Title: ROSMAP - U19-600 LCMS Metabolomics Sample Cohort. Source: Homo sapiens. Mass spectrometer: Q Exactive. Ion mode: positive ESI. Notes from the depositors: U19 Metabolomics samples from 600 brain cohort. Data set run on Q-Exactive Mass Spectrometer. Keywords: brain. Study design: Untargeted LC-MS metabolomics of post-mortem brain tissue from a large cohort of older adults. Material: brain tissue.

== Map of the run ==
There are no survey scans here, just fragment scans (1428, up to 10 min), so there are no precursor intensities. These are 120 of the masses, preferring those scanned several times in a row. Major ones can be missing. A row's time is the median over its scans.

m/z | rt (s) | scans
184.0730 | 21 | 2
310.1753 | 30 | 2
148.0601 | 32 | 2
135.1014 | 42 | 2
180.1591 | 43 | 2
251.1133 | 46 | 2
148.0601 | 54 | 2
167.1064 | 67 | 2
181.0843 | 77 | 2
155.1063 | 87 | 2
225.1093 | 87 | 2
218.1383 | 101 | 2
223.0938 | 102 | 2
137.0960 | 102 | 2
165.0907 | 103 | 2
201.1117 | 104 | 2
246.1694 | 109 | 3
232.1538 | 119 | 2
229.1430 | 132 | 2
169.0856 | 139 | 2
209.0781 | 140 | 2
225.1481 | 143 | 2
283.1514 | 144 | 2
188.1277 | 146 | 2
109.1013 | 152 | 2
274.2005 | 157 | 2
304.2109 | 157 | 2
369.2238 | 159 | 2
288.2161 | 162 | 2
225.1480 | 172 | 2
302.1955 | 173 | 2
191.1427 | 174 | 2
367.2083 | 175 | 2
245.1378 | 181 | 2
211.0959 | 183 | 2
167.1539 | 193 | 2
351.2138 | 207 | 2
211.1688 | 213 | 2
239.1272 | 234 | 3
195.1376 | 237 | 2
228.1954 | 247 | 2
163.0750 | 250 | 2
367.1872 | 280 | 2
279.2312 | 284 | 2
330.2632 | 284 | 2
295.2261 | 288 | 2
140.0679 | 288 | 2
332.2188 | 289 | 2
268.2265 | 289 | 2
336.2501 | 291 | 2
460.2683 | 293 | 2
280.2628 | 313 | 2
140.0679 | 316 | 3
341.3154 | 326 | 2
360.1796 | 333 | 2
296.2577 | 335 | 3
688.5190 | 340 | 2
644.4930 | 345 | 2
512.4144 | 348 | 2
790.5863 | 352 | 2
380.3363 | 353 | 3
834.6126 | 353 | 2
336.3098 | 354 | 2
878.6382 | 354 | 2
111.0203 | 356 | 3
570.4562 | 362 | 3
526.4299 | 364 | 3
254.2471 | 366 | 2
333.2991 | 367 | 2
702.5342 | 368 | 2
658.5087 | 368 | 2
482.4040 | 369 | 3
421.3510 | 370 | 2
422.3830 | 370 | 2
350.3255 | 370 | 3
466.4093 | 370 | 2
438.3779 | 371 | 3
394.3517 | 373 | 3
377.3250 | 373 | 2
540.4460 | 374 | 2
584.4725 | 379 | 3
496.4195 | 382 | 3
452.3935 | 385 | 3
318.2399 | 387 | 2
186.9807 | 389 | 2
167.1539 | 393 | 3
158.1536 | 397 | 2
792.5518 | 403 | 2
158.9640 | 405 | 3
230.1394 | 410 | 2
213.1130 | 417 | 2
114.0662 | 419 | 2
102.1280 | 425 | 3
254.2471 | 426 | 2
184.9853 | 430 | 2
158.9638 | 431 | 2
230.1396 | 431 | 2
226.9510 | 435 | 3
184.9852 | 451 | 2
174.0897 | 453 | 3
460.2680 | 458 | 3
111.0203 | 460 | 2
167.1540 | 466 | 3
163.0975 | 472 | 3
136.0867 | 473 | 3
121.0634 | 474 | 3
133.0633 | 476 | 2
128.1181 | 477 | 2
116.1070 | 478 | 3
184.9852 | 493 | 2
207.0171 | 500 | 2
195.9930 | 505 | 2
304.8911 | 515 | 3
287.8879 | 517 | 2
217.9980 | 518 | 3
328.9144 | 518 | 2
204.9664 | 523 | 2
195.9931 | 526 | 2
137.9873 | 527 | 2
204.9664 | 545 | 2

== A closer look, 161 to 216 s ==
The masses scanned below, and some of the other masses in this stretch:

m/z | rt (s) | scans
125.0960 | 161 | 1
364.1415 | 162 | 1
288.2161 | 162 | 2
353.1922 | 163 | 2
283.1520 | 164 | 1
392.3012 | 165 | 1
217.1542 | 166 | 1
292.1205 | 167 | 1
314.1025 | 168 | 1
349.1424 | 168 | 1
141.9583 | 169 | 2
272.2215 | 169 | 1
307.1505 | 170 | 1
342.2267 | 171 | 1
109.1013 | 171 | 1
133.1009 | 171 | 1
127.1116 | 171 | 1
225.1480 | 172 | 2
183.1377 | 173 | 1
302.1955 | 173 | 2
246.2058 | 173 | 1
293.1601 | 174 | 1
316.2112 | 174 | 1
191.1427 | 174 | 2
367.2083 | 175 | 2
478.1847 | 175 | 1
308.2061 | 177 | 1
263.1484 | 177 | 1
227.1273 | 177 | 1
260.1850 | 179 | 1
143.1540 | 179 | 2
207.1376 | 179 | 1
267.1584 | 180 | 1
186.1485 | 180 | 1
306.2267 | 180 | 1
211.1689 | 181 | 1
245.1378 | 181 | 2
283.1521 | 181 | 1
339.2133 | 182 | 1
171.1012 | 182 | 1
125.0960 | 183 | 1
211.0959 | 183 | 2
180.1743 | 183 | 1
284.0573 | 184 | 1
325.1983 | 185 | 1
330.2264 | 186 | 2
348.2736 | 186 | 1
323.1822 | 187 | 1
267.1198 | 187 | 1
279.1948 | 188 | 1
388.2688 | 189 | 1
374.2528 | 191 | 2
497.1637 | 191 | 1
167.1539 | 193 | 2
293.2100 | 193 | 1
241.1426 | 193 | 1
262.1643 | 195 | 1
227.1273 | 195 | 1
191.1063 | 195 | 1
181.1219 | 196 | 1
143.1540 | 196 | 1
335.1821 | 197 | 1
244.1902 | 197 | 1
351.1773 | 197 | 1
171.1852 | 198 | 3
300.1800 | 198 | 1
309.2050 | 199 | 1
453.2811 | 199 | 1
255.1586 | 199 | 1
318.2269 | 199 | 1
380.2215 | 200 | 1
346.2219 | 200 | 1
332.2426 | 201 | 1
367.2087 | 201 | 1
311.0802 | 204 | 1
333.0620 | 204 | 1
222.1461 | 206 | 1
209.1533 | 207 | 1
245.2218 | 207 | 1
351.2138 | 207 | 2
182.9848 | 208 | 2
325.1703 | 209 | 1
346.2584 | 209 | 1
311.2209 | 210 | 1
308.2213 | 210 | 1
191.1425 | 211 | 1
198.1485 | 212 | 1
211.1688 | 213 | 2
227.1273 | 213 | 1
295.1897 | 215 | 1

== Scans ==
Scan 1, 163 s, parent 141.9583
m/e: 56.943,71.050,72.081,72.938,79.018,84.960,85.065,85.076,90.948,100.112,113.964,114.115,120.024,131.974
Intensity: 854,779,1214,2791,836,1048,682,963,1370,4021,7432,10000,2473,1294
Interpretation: Reads as inorganic or metal-containing ion.

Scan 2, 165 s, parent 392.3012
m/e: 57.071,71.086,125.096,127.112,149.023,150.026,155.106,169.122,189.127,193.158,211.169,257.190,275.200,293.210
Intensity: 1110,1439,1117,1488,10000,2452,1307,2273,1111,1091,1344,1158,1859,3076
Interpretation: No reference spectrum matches. No formula scored well. Low-mass fragments fit 169.122 C10H17O2+, 155.106 C9H15O2+, 149.023 C8H5O3+, 127.112 C8H15O+, 125.096 C8H13O+, 71.086 C5H11+.

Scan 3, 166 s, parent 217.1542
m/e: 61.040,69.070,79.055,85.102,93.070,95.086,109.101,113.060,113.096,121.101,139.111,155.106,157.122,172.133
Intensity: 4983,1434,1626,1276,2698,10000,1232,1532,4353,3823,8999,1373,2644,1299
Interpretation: C10H21N2O3+; most likely C10H20N2O3 as [M+H]+. No structure assigned. A better scan would help confirm this.
Assigned peaks: m/z 69.070 C5H9+; m/z 79.055 C6H7+; m/z 85.102 C6H13+; m/z 93.070 C7H9+; m/z 95.086 C7H11+; m/z 109.101 C8H13+; m/z 113.060 C6H9O2+; m/z 113.096 C7H13O+; m/z 121.101 C9H13+; m/z 139.111 C9H15O+ (CH6N2O2 lost); m/z 155.106 C9H15O2+ (CH6N2O lost); m/z 157.122 C9H17O2+ (CH4N2O lost); m/z 172.133 C9H18NO2+ (CH3NO lost)

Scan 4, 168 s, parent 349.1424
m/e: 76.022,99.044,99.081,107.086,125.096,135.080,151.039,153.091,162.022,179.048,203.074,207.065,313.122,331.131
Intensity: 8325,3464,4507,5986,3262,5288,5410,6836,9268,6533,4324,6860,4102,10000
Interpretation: C14H25N2O6S+; most likely C14H24N2O6S as [M+H]+. No structure assigned. Class: Carboxylic acids and derivatives.
Assigned peaks: m/z 76.022 C2H6NS+; m/z 99.044 C5H7O2+; m/z 99.081 C6H11O+; m/z 107.086 C8H11+; m/z 125.096 C8H13O+; m/z 135.080 C9H11O+; m/z 151.039 C8H7O3+; m/z 153.091 C9H13O2+; m/z 162.022 C5H8NO3S+; m/z 203.074 C9H15O3S+; m/z 207.065 C11H11O4+; m/z 313.122 C14H21N2O4S+ (2 H2O lost); m/z 331.131 C14H23N2O5S+ (H2O lost)
Chance of each structure for C14H24N2O6S [M+H]+: CCCCCC(=O)C(CC(=O)O)SCC(N)C(=O)NCC(=O)O (in silico): 10%; none of these: 90%

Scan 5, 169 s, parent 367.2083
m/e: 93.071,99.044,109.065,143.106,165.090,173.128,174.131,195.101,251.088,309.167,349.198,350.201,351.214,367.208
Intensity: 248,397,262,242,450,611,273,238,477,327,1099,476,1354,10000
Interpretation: Tentative composition C18H32NaO6+.
Assigned peaks: m/z 93.071 C7H9+; m/z 99.044 C5H7O2+; m/z 109.065 C7H9O+; m/z 143.106 C8H15O2+; m/z 165.090 C10H13O2+; m/z 195.101 C11H15O3+; m/z 251.088 C11H16NaO5+; m/z 309.167 C15H26NaO5+ (C3H6O lost); m/z 349.198 C18H30NaO5+ (H2O lost); m/z 367.208 C18H32NaO6+ precursor

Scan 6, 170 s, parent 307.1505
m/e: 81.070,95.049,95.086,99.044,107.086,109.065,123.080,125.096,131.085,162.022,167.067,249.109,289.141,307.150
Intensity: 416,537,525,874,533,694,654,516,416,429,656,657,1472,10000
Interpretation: Tentative composition C15H24NaO5+.
Assigned peaks: m/z 81.070 C6H9+; m/z 95.049 C6H7O+; m/z 95.086 C7H11+; m/z 99.044 C5H7O2+; m/z 107.086 C8H11+; m/z 109.065 C7H9O+; m/z 123.080 C8H11O+; m/z 125.096 C8H13O+; m/z 131.085 C10H11+; m/z 167.067 C7H12NaO3+; m/z 249.109 C12H18NaO4+ (C3H6O lost); m/z 289.141 C15H22NaO4+ (H2O lost); m/z 307.150 C15H24NaO5+ precursor

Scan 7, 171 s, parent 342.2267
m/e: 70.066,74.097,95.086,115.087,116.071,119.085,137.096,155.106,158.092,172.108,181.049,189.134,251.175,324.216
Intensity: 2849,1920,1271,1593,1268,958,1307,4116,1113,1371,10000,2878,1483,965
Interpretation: Tentative composition C18H32NO5+.
Assigned peaks: m/z 70.066 C4H8N+; m/z 74.097 C4H12N+; m/z 95.086 C7H11+; m/z 116.071 C5H10NO2+; m/z 119.085 C9H11+; m/z 137.096 C9H13O+; m/z 155.106 C9H15O2+; m/z 181.049 C9H9O4+

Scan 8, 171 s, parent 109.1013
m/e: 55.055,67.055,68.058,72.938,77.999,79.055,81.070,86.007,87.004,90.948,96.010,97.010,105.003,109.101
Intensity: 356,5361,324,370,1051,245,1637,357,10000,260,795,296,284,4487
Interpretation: The ion is C8H13+. A better scan would help confirm this.

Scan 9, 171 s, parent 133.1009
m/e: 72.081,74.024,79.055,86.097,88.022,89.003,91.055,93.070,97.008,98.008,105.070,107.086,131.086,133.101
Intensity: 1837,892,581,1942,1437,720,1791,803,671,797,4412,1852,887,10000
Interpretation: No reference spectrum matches. No formula scored well. Losses from the precursor: C2H4 to 105.070, C3H6 to 91.055. Low-mass fragments fit 131.086 C10H11+, 107.086 C8H11+, 105.070 C8H9+, 93.070 C7H9+, 91.055 C7H7+, 79.055 C6H7+.

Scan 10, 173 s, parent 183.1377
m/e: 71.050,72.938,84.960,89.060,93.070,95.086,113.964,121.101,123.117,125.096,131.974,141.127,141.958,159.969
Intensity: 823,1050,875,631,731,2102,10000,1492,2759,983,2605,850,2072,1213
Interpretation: C11H19O2+; most likely C11H18O2 as [M+H]+. No structure assigned. Much of the strong signal is not assigned to this ion.

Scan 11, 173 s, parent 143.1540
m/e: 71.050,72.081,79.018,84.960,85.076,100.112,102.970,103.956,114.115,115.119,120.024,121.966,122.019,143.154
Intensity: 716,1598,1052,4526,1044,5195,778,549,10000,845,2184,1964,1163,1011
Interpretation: C8H19N2+; most likely C8H18N2 as [M+H]+. No structure assigned.
Assigned peaks: m/z 72.081 C4H10N+ (C4H9N lost); m/z 85.076 C4H9N2+ (C4H10 lost); m/z 100.112 C6H14N+ (C2H5N lost); m/z 143.154 C8H19N2+ precursor

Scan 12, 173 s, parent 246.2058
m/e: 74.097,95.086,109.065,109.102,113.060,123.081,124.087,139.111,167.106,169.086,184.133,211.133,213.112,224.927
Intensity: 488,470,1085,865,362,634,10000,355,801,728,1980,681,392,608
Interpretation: Tentative composition C13H28NO3+. A better scan would help confirm this.

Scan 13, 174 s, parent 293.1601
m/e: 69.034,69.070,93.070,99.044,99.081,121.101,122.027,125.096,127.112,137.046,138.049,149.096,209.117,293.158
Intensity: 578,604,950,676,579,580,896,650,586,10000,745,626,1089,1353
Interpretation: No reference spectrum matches. Formula candidates: C14H21N4O3+ 0.42. Low-mass fragments fit 137.046 C5H5N4O+, 127.112 C8H15O+, 125.096 C8H13O+, 99.081 C6H11O+, 99.044 C5H7O2+, 93.070 C7H9+.

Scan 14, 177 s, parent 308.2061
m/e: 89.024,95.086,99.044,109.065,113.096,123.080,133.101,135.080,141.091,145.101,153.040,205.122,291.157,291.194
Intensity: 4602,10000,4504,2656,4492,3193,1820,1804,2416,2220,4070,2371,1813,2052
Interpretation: C14H30NO6+; most likely C14H26O6 as [M+NH4]+. No structure assigned.
Assigned peaks: m/z 89.024 C3H5O3+; m/z 95.086 C7H11+; m/z 99.044 C5H7O2+; m/z 109.065 C7H9O+; m/z 113.096 C7H13O+; m/z 123.080 C8H11O+; m/z 133.101 C10H13+; m/z 135.080 C9H11O+; m/z 141.091 C8H13O2+; m/z 145.101 C11H13+; m/z 153.040 C4H9O6+; m/z 205.122 C13H17O2+

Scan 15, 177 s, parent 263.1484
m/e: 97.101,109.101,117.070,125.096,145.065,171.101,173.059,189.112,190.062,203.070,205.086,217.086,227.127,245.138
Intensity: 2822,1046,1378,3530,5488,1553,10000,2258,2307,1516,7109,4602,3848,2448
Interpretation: The ion is C12H23O6+.
Assigned peaks: m/z 97.101 C7H13+; m/z 109.101 C8H13+; m/z 117.070 C9H9+; m/z 125.096 C8H13O+; m/z 145.065 C10H9O+; m/z 171.101 C9H15O3+ (C3H8O3 lost); m/z 189.112 C9H17O4+ (C3H6O2 lost); m/z 227.127 C12H19O4+ (2 H2O lost); m/z 245.138 C12H21O5+ (H2O lost)

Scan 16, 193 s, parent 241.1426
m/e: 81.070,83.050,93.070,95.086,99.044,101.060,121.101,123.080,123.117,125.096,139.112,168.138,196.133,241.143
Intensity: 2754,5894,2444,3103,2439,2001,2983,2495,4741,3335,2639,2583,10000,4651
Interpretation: Tentative composition C13H21O4+.
Assigned peaks: m/z 81.070 C6H9+; m/z 83.050 C5H7O+; m/z 93.070 C7H9+; m/z 95.086 C7H11+; m/z 99.044 C5H7O2+; m/z 101.060 C5H9O2+; m/z 121.101 C9H13+; m/z 123.080 C8H11O+; m/z 123.117 C9H15+; m/z 125.096 C8H13O+; m/z 139.112 C9H15O+; m/z 241.143 C13H21O4+ precursor
Chance of each structure for C13H20O4 [M+H]+: bis(prop-2-enyl) heptanedioate, C=CCOC(=O)CCCCCC(=O)OCC=C: 4%; C#CCOC(=O)CCCCCCCCC(=O)O (in silico): 3%; 9-acetyloxynona-2,7-dienyl acetate, CC(=O)OCC=CCCCC=CCOC(C)=O: 3%; none of these: 90%

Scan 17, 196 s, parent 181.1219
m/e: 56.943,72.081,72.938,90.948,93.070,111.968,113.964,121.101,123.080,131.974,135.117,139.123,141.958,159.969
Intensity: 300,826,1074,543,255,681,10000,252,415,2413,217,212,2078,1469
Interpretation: Tentative composition C11H17O2+. This ion alone may not settle the call. Much of the strong signal is not assigned to this ion.

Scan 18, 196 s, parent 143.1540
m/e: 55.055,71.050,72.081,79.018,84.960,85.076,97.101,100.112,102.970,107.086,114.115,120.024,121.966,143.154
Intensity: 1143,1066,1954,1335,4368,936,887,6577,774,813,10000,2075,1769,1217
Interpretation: C8H19N2+; most likely C8H18N2 as [M+H]+. No structure assigned.
Assigned peaks: m/z 55.055 C4H7+ (C4H12N2 lost); m/z 72.081 C4H10N+ (C4H9N lost); m/z 85.076 C4H9N2+ (C4H10 lost); m/z 97.101 C7H13+ (CH6N2 lost); m/z 100.112 C6H14N+ (C2H5N lost); m/z 143.154 C8H19N2+ precursor

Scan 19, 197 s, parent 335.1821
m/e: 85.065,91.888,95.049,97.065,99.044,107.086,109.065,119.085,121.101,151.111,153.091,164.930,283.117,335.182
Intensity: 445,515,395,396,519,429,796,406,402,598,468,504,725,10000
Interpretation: Tentatively Arteether, CCOC1OC2OC3(C)CCC4C(C)CCC(C1C)C24OO3 (C17H28O5, [M+Na]+).
Assigned peaks: m/z 85.065 C5H9O+; m/z 95.049 C6H7O+; m/z 97.065 C6H9O+; m/z 99.044 C5H7O2+; m/z 107.086 C8H11+; m/z 109.065 C7H9O+; m/z 119.085 C9H11+; m/z 121.101 C9H13+; m/z 151.111 C10H15O+; m/z 153.091 C9H13O2+; m/z 335.182 C17H28NaO5+ precursor
Chance of each structure for C17H28O5 [M+Na]+: Arteether, CCOC1OC2OC3(C)CCC4C(C)CCC(C1C)C24OO3: 58%; none of these: 42%

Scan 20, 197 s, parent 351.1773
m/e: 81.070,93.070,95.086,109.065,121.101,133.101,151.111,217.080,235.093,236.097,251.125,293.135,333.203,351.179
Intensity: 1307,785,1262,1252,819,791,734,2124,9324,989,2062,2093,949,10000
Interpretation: Tentative composition C17H28NaO6+.
Assigned peaks: m/z 81.070 C6H9+; m/z 93.070 C7H9+; m/z 95.086 C7H11+; m/z 109.065 C7H9O+; m/z 121.101 C9H13+; m/z 133.101 C10H13+; m/z 151.111 C10H15O+; m/z 235.093 C11H16NaO4+; m/z 251.125 C12H20NaO4+; m/z 351.179 C17H28NaO6+ precursor
Chance of each structure for C17H28O6 [M+Na]+: CC1CCC2C(C)C(OCCO)OC3OC4(C)CCC1C32OO4: 4%; CCOC1OC2OC3(C)CCC4C(C)CCC(C1(C)O)C24OO3: 4%; Cyclohexane-1,2-dicarboxylic mono carboxyisooctyl ester, CC(CCCOC(=O)C1CCCCC1C(=O)O)CCCC(=O)O: 4%; none of these: 88%

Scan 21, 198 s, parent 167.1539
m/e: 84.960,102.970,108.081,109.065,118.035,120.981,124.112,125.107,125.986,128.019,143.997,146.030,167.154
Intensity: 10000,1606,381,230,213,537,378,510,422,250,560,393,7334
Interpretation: Tentative composition C10H19N2+. The call may need more than this one scan. Much of the strong signal is not assigned to this ion.

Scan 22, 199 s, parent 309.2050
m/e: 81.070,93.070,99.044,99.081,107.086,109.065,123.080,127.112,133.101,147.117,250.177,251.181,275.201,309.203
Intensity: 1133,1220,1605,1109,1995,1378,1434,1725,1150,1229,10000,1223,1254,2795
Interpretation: The ion is C18H29O4+.
Assigned peaks: m/z 81.070 C6H9+; m/z 93.070 C7H9+; m/z 99.044 C5H7O2+; m/z 99.081 C6H11O+; m/z 107.086 C8H11+; m/z 109.065 C7H9O+; m/z 123.080 C8H11O+; m/z 127.112 C8H15O+; m/z 133.101 C10H13+; m/z 147.117 C11H15+; m/z 309.203 C18H29O4+ precursor

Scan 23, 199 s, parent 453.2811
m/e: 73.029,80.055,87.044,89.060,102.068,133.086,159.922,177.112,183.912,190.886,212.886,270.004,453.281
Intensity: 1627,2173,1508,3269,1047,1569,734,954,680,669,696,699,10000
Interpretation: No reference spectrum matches. No formula scored well. Low-mass fragments fit 133.086 C6H13O3+, 89.060 C4H9O2+, 87.044 C4H7O2+, 73.029 C3H5O2+.

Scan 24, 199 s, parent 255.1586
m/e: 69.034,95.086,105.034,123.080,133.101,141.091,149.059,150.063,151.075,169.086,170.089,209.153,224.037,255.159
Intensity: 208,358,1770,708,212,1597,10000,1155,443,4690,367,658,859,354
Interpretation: C14H23O4+; most likely C14H22O4 as [M+H]+. No structure assigned. Much of the strong signal is not assigned to this ion.

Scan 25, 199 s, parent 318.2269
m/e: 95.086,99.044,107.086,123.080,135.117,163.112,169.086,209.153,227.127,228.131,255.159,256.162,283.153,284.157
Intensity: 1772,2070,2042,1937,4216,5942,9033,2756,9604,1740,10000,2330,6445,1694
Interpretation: C16H32NO5+; most likely C16H28O5 as [M+NH4]+. No structure assigned.
Assigned peaks: m/z 95.086 C7H11+; m/z 99.044 C5H7O2+; m/z 107.086 C8H11+; m/z 123.080 C8H11O+; m/z 135.117 C10H15+; m/z 163.112 C11H15O+; m/z 169.086 C9H13O3+; m/z 209.153 C13H21O2+; m/z 255.159 C14H23O4+

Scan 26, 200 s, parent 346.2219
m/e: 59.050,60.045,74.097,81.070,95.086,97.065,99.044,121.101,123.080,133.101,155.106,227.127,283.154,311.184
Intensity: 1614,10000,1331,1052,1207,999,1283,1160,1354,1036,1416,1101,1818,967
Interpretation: Tentative composition C17H32NO6+.
Assigned peaks: m/z 59.050 C3H7O+; m/z 60.045 C2H6NO+; m/z 74.097 C4H12N+; m/z 81.070 C6H9+; m/z 95.086 C7H11+; m/z 97.065 C6H9O+; m/z 99.044 C5H7O2+; m/z 121.101 C9H13+; m/z 123.080 C8H11O+; m/z 133.101 C10H13+; m/z 155.106 C9H15O2+; m/z 227.127 C12H19O4+; m/z 283.154 C15H23O5+; m/z 311.184 C17H27O5+ (H2O + NH3 lost)

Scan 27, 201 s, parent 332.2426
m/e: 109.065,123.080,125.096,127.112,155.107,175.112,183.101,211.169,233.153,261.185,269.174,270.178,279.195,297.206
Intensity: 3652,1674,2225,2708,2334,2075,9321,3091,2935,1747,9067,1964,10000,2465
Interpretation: C17H34NO5+; most likely C17H30O5 as [M+NH4]+. No structure assigned.
Assigned peaks: m/z 109.065 C7H9O+; m/z 123.080 C8H11O+; m/z 125.096 C8H13O+; m/z 127.112 C8H15O+; m/z 155.107 C9H15O2+; m/z 175.112 C12H15O+; m/z 211.169 C13H23O2+; m/z 233.153 C15H21O2+; m/z 261.185 C17H25O2+; m/z 269.174 C15H25O4+; m/z 279.195 C17H27O3+ (2 H2O + NH3 lost); m/z 297.206 C17H29O4+ (H2O + NH3 lost)

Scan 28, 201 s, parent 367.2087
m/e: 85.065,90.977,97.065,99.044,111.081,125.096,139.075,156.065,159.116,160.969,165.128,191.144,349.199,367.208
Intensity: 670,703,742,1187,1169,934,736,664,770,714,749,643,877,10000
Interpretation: Tentative composition C18H32NaO6+. A better scan would help confirm this.
Assigned peaks: m/z 85.065 C5H9O+; m/z 97.065 C6H9O+; m/z 99.044 C5H7O2+; m/z 111.081 C7H11O+; m/z 125.096 C8H13O+; m/z 139.075 C8H11O2+; m/z 159.116 C12H15+; m/z 165.128 C11H17O+; m/z 191.144 C13H19O+; m/z 349.199 C18H30NaO5+ (H2O lost); m/z 367.208 C18H32NaO6+ precursor

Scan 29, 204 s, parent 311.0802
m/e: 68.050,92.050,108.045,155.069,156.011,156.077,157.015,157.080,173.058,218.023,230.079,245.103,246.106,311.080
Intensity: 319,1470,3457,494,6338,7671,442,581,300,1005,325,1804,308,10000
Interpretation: Level 2: Sulfadimethoxine | C12H14N4O4S | [M+H]+ | COc1cc(NS(=O)(=O)c2ccc(N)cc2)nc(OC)n1 Ambiguous: Sulfadoxine (COc1ncnc(NS(=O)(=O)c2ccc(N)cc2)c1OC) fits too. Class: Benzenoids / Benzene and substituted derivatives.
Assigned peaks: m/z 92.050 C6H6N+; m/z 108.045 C6H6NO+; m/z 156.011 C6H6NO2S+; m/z 156.077 C6H10N3O2+; m/z 218.023 C6H8N3O4S+ (C6H7N lost); m/z 245.103 C12H13N4O2+ (H2O2S lost); m/z 311.080 C12H15N4O4S+ precursor

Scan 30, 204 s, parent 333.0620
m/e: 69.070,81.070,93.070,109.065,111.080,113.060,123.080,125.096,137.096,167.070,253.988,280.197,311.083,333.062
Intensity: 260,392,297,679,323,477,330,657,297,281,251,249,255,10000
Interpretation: Comes out with scan 29, and the two masses fit one molecule, C12H14N4O4S, as [M+H]+ there and [M+Na]+ here. [M+Na]+ of C12H14N4O4S, probably Sulfadimethoxine, COc1cc(NS(=O)(=O)c2ccc(N)cc2)nc(OC)n1. Class: Benzene and substituted derivatives. This ion alone may not settle the call.
Assigned peaks: m/z 69.070 C5H9+; m/z 81.070 C6H9+; m/z 93.070 C7H9+; m/z 109.065 C7H9O+; m/z 111.080 C7H11O+; m/z 113.060 C6H9O2+; m/z 123.080 C8H11O+; m/z 125.096 C8H13O+; m/z 137.096 C9H13O+; m/z 167.070 C9H11O3+; m/z 333.062 C12H14N4NaO4S+ precursor

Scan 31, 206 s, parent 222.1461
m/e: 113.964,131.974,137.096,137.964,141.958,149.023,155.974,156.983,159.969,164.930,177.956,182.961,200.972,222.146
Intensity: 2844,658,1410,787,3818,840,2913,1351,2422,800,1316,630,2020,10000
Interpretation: The ion is C11H21NNaO2+. This ion alone may not settle the call. Much of the strong signal is not assigned to this ion.

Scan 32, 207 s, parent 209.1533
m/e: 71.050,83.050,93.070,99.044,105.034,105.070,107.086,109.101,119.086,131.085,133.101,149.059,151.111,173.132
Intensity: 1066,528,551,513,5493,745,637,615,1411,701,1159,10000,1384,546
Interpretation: C13H21O2+; most likely C13H20O2 as [M+H]+. No structure assigned.
Assigned peaks: m/z 71.050 C4H7O+; m/z 83.050 C5H7O+; m/z 93.070 C7H9+; m/z 99.044 C5H7O2+; m/z 105.034 C7H5O+; m/z 105.070 C8H9+; m/z 107.086 C8H11+; m/z 109.101 C8H13+; m/z 119.086 C9H11+ (C4H10O2 lost); m/z 131.085 C10H11+; m/z 133.101 C10H13+ (C3H8O2 lost); m/z 151.111 C10H15O+ (C3H6O lost); m/z 173.132 C13H17+ (2 H2O lost)
Chance of each structure for C13H20O2 [M+H]+: CC(=O)C=CC12OC1(C)CCCC2(C)C: 13%; CC1=CC(=O)CC(C)(C)C1C=CC(C)O: 6%; none of these: 81%

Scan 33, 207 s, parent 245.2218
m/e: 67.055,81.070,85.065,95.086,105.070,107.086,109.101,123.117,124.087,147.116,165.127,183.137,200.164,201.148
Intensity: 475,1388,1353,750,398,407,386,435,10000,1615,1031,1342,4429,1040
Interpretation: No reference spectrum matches. No formula scored well. Losses from the precursor: C2H7N to 200.164. Low-mass fragments fit 85.065 C5H9O+.

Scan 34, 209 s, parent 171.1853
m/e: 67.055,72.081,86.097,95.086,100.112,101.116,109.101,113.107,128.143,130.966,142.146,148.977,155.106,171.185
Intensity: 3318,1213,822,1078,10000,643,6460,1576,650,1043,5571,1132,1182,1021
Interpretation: C10H23N2+; most likely C10H22N2 as [M+H]+. No structure assigned.
Assigned peaks: m/z 67.055 C5H7+; m/z 72.081 C4H10N+ (C6H13N lost); m/z 86.097 C5H12N+ (C5H11N lost); m/z 100.112 C6H14N+ (C4H9N lost); m/z 113.107 C6H13N2+ (C4H10 lost); m/z 128.143 C8H18N+ (C2H5N lost); m/z 171.185 C10H23N2+ precursor
Chance of each structure for C10H22N2 [M+H]+: N,N,N',N'-tetraethylethene-1,2-diamine, CCN(C=CN(CC)CC)CC: 17%; none of these: 83%

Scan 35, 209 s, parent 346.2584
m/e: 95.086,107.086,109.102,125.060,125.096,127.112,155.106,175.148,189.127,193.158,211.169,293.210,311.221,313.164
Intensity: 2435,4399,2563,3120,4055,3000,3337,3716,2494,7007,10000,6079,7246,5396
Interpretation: C18H36NO5+; most likely C18H32O5 as [M+NH4]+. No structure assigned.
Assigned peaks: m/z 95.086 C7H11+; m/z 107.086 C8H11+; m/z 109.102 C8H13+; m/z 125.060 C7H9O2+; m/z 125.096 C8H13O+; m/z 127.112 C8H15O+; m/z 155.106 C9H15O2+; m/z 175.148 C13H19+; m/z 189.127 C13H17O+; m/z 211.169 C13H23O2+; m/z 311.221 C18H31O4+ (H2O + NH3 lost)

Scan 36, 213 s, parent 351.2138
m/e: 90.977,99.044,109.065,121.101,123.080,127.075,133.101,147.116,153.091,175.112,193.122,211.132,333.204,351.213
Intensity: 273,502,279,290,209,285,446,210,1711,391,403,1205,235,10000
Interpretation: Comes out with scan 35, and together they fit one molecule, C18H32O5, as [M+NH4]+ there and [M+Na]+ here. So this ion is probably C18H32NaO5+.
Assigned peaks: m/z 99.044 C5H7O2+; m/z 109.065 C7H9O+; m/z 121.101 C9H13+; m/z 123.080 C8H11O+; m/z 127.075 C7H11O2+; m/z 133.101 C10H13+; m/z 147.116 C11H15+; m/z 153.091 C9H13O2+; m/z 175.112 C12H15O+; m/z 193.122 C12H17O2+; m/z 211.132 C12H19O3+; m/z 333.204 C18H30NaO4+ (H2O lost); m/z 351.213 C18H32NaO5+ precursor

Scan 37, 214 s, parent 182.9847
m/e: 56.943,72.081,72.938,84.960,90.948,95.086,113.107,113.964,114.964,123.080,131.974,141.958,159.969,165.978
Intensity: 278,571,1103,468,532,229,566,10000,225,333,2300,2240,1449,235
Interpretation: Reads as inorganic or metal-containing ion.

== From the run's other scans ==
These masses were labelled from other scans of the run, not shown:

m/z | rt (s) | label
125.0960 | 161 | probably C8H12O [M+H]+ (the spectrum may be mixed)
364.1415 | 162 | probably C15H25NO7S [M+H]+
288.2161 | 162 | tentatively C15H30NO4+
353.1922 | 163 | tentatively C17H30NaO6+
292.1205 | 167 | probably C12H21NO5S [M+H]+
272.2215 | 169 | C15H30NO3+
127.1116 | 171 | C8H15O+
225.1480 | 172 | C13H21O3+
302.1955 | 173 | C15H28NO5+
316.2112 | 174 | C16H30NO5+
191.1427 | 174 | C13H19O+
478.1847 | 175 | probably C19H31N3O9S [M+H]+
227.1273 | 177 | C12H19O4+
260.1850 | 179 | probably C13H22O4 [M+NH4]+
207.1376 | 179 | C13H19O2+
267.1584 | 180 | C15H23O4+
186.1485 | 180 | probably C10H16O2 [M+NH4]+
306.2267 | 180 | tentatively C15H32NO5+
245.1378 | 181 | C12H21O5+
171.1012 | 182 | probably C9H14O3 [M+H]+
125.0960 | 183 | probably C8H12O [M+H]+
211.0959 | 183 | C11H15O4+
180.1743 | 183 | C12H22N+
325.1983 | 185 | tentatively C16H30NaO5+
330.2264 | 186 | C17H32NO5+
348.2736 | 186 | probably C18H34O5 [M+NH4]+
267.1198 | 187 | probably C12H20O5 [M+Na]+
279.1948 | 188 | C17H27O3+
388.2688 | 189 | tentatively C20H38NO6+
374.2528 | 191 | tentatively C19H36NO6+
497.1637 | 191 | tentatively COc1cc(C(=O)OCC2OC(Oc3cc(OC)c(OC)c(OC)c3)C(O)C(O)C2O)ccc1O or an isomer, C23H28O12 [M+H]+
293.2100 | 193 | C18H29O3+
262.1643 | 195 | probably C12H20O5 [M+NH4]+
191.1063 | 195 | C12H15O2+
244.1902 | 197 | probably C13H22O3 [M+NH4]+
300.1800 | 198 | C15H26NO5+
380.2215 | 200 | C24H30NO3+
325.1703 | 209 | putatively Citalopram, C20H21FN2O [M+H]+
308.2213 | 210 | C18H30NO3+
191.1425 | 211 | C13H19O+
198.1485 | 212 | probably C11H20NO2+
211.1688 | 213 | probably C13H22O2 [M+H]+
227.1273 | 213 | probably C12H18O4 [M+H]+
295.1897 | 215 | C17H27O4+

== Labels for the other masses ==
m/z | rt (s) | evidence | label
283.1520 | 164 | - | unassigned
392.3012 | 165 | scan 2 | unassigned
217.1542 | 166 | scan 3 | probably C10H20N2O3 [M+H]+
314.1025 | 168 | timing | probably [M+Na]+ of the molecule that gives 292.1205 (C12H21NO5S)
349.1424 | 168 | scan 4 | probably C14H24N2O6S [M+H]+
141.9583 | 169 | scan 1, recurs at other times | probably an inorganic or metal-containing ion (perhaps background, or a peak's tail)
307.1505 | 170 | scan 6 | tentatively C15H24NaO5+
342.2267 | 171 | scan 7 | tentatively C18H32NO5+
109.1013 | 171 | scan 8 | probably C8H13+
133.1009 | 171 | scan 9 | unassigned
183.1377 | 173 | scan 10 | probably C11H18O2 [M+H]+ (the spectrum may be mixed)
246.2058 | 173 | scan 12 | tentatively C13H28NO3+
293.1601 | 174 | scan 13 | unassigned
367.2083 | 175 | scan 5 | tentatively C18H32NaO6+
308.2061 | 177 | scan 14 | probably C14H26O6 [M+NH4]+
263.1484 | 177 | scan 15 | C12H23O6+
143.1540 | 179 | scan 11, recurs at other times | probably C8H18N2 [M+H]+ (perhaps background, or a peak's tail)
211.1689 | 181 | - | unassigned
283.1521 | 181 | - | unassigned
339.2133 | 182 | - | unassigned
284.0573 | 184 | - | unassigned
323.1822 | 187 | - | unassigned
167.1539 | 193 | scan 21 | tentatively C10H19N2+ (the spectrum may be mixed)
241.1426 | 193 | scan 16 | tentatively C13H21O4+
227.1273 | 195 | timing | probably [M+H-H2O]+ of the molecule that gives 262.1643 (C12H20O5)
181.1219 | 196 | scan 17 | tentatively C11H17O2+ (the spectrum may be mixed)
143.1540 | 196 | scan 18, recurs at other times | probably C8H18N2 [M+H]+ (perhaps background, or a peak's tail)
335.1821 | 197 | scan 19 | tentatively Arteether, C17H28O5 [M+Na]+
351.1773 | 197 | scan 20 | tentatively C17H28NaO6+
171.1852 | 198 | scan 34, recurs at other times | probably C10H22N2 [M+H]+ (perhaps background, or a peak's tail)
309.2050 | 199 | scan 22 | C18H29O4+
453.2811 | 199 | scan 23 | unassigned
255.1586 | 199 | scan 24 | probably C14H22O4 [M+H]+ (the spectrum may be mixed)
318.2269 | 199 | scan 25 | probably C16H28O5 [M+NH4]+
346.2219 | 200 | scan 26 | tentatively C17H32NO6+
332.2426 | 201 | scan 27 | probably C17H30O5 [M+NH4]+
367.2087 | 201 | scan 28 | tentatively C18H32NaO6+
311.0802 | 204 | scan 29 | putatively Sulfadimethoxine or an isomer, C12H14N4O4S [M+H]+, often an added standard
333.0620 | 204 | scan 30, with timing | probably [M+Na]+ of the molecule that gives 311.0802 (putatively Sulfadimethoxine or an isomer), often an added standard
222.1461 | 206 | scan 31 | probably C11H21NNaO2+ (the spectrum may be mixed)
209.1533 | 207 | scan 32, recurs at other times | probably C13H20O2 [M+H]+ (perhaps background, or a peak's tail)
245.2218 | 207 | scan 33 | unassigned
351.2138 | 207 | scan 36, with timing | probably [M+Na]+ of the molecule that gives 346.2584 (C18H32O5)
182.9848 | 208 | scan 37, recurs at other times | probably an inorganic or metal-containing ion (perhaps background, or a peak's tail)
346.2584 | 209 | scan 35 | probably C18H32O5 [M+NH4]+
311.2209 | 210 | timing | probably [M+H-H2O]+ of the molecule that gives 346.2584 (C18H32O5)

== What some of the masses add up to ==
- At 167 s, 2 masses probably come from one molecule, C12H21NO5S: 292.1205 [M+H]+ and 314.1025 [M+Na]+.
- At 195 s, 2 masses probably come from one molecule, C12H20O5: 262.1643 [M+NH4]+ and 227.1273 [M+H-H2O]+.
- At 204 s, 2 masses probably come from one molecule, putatively Sulfadimethoxine or an isomer (C12H14N4O4S), often an added standard: 311.0802 [M+H]+ and 333.0620 [M+Na]+.
- At 209 s, 3 masses probably come from one molecule, C18H32O5: 346.2584 [M+NH4]+, 351.2138 [M+Na]+ and 311.2209 [M+H-H2O]+.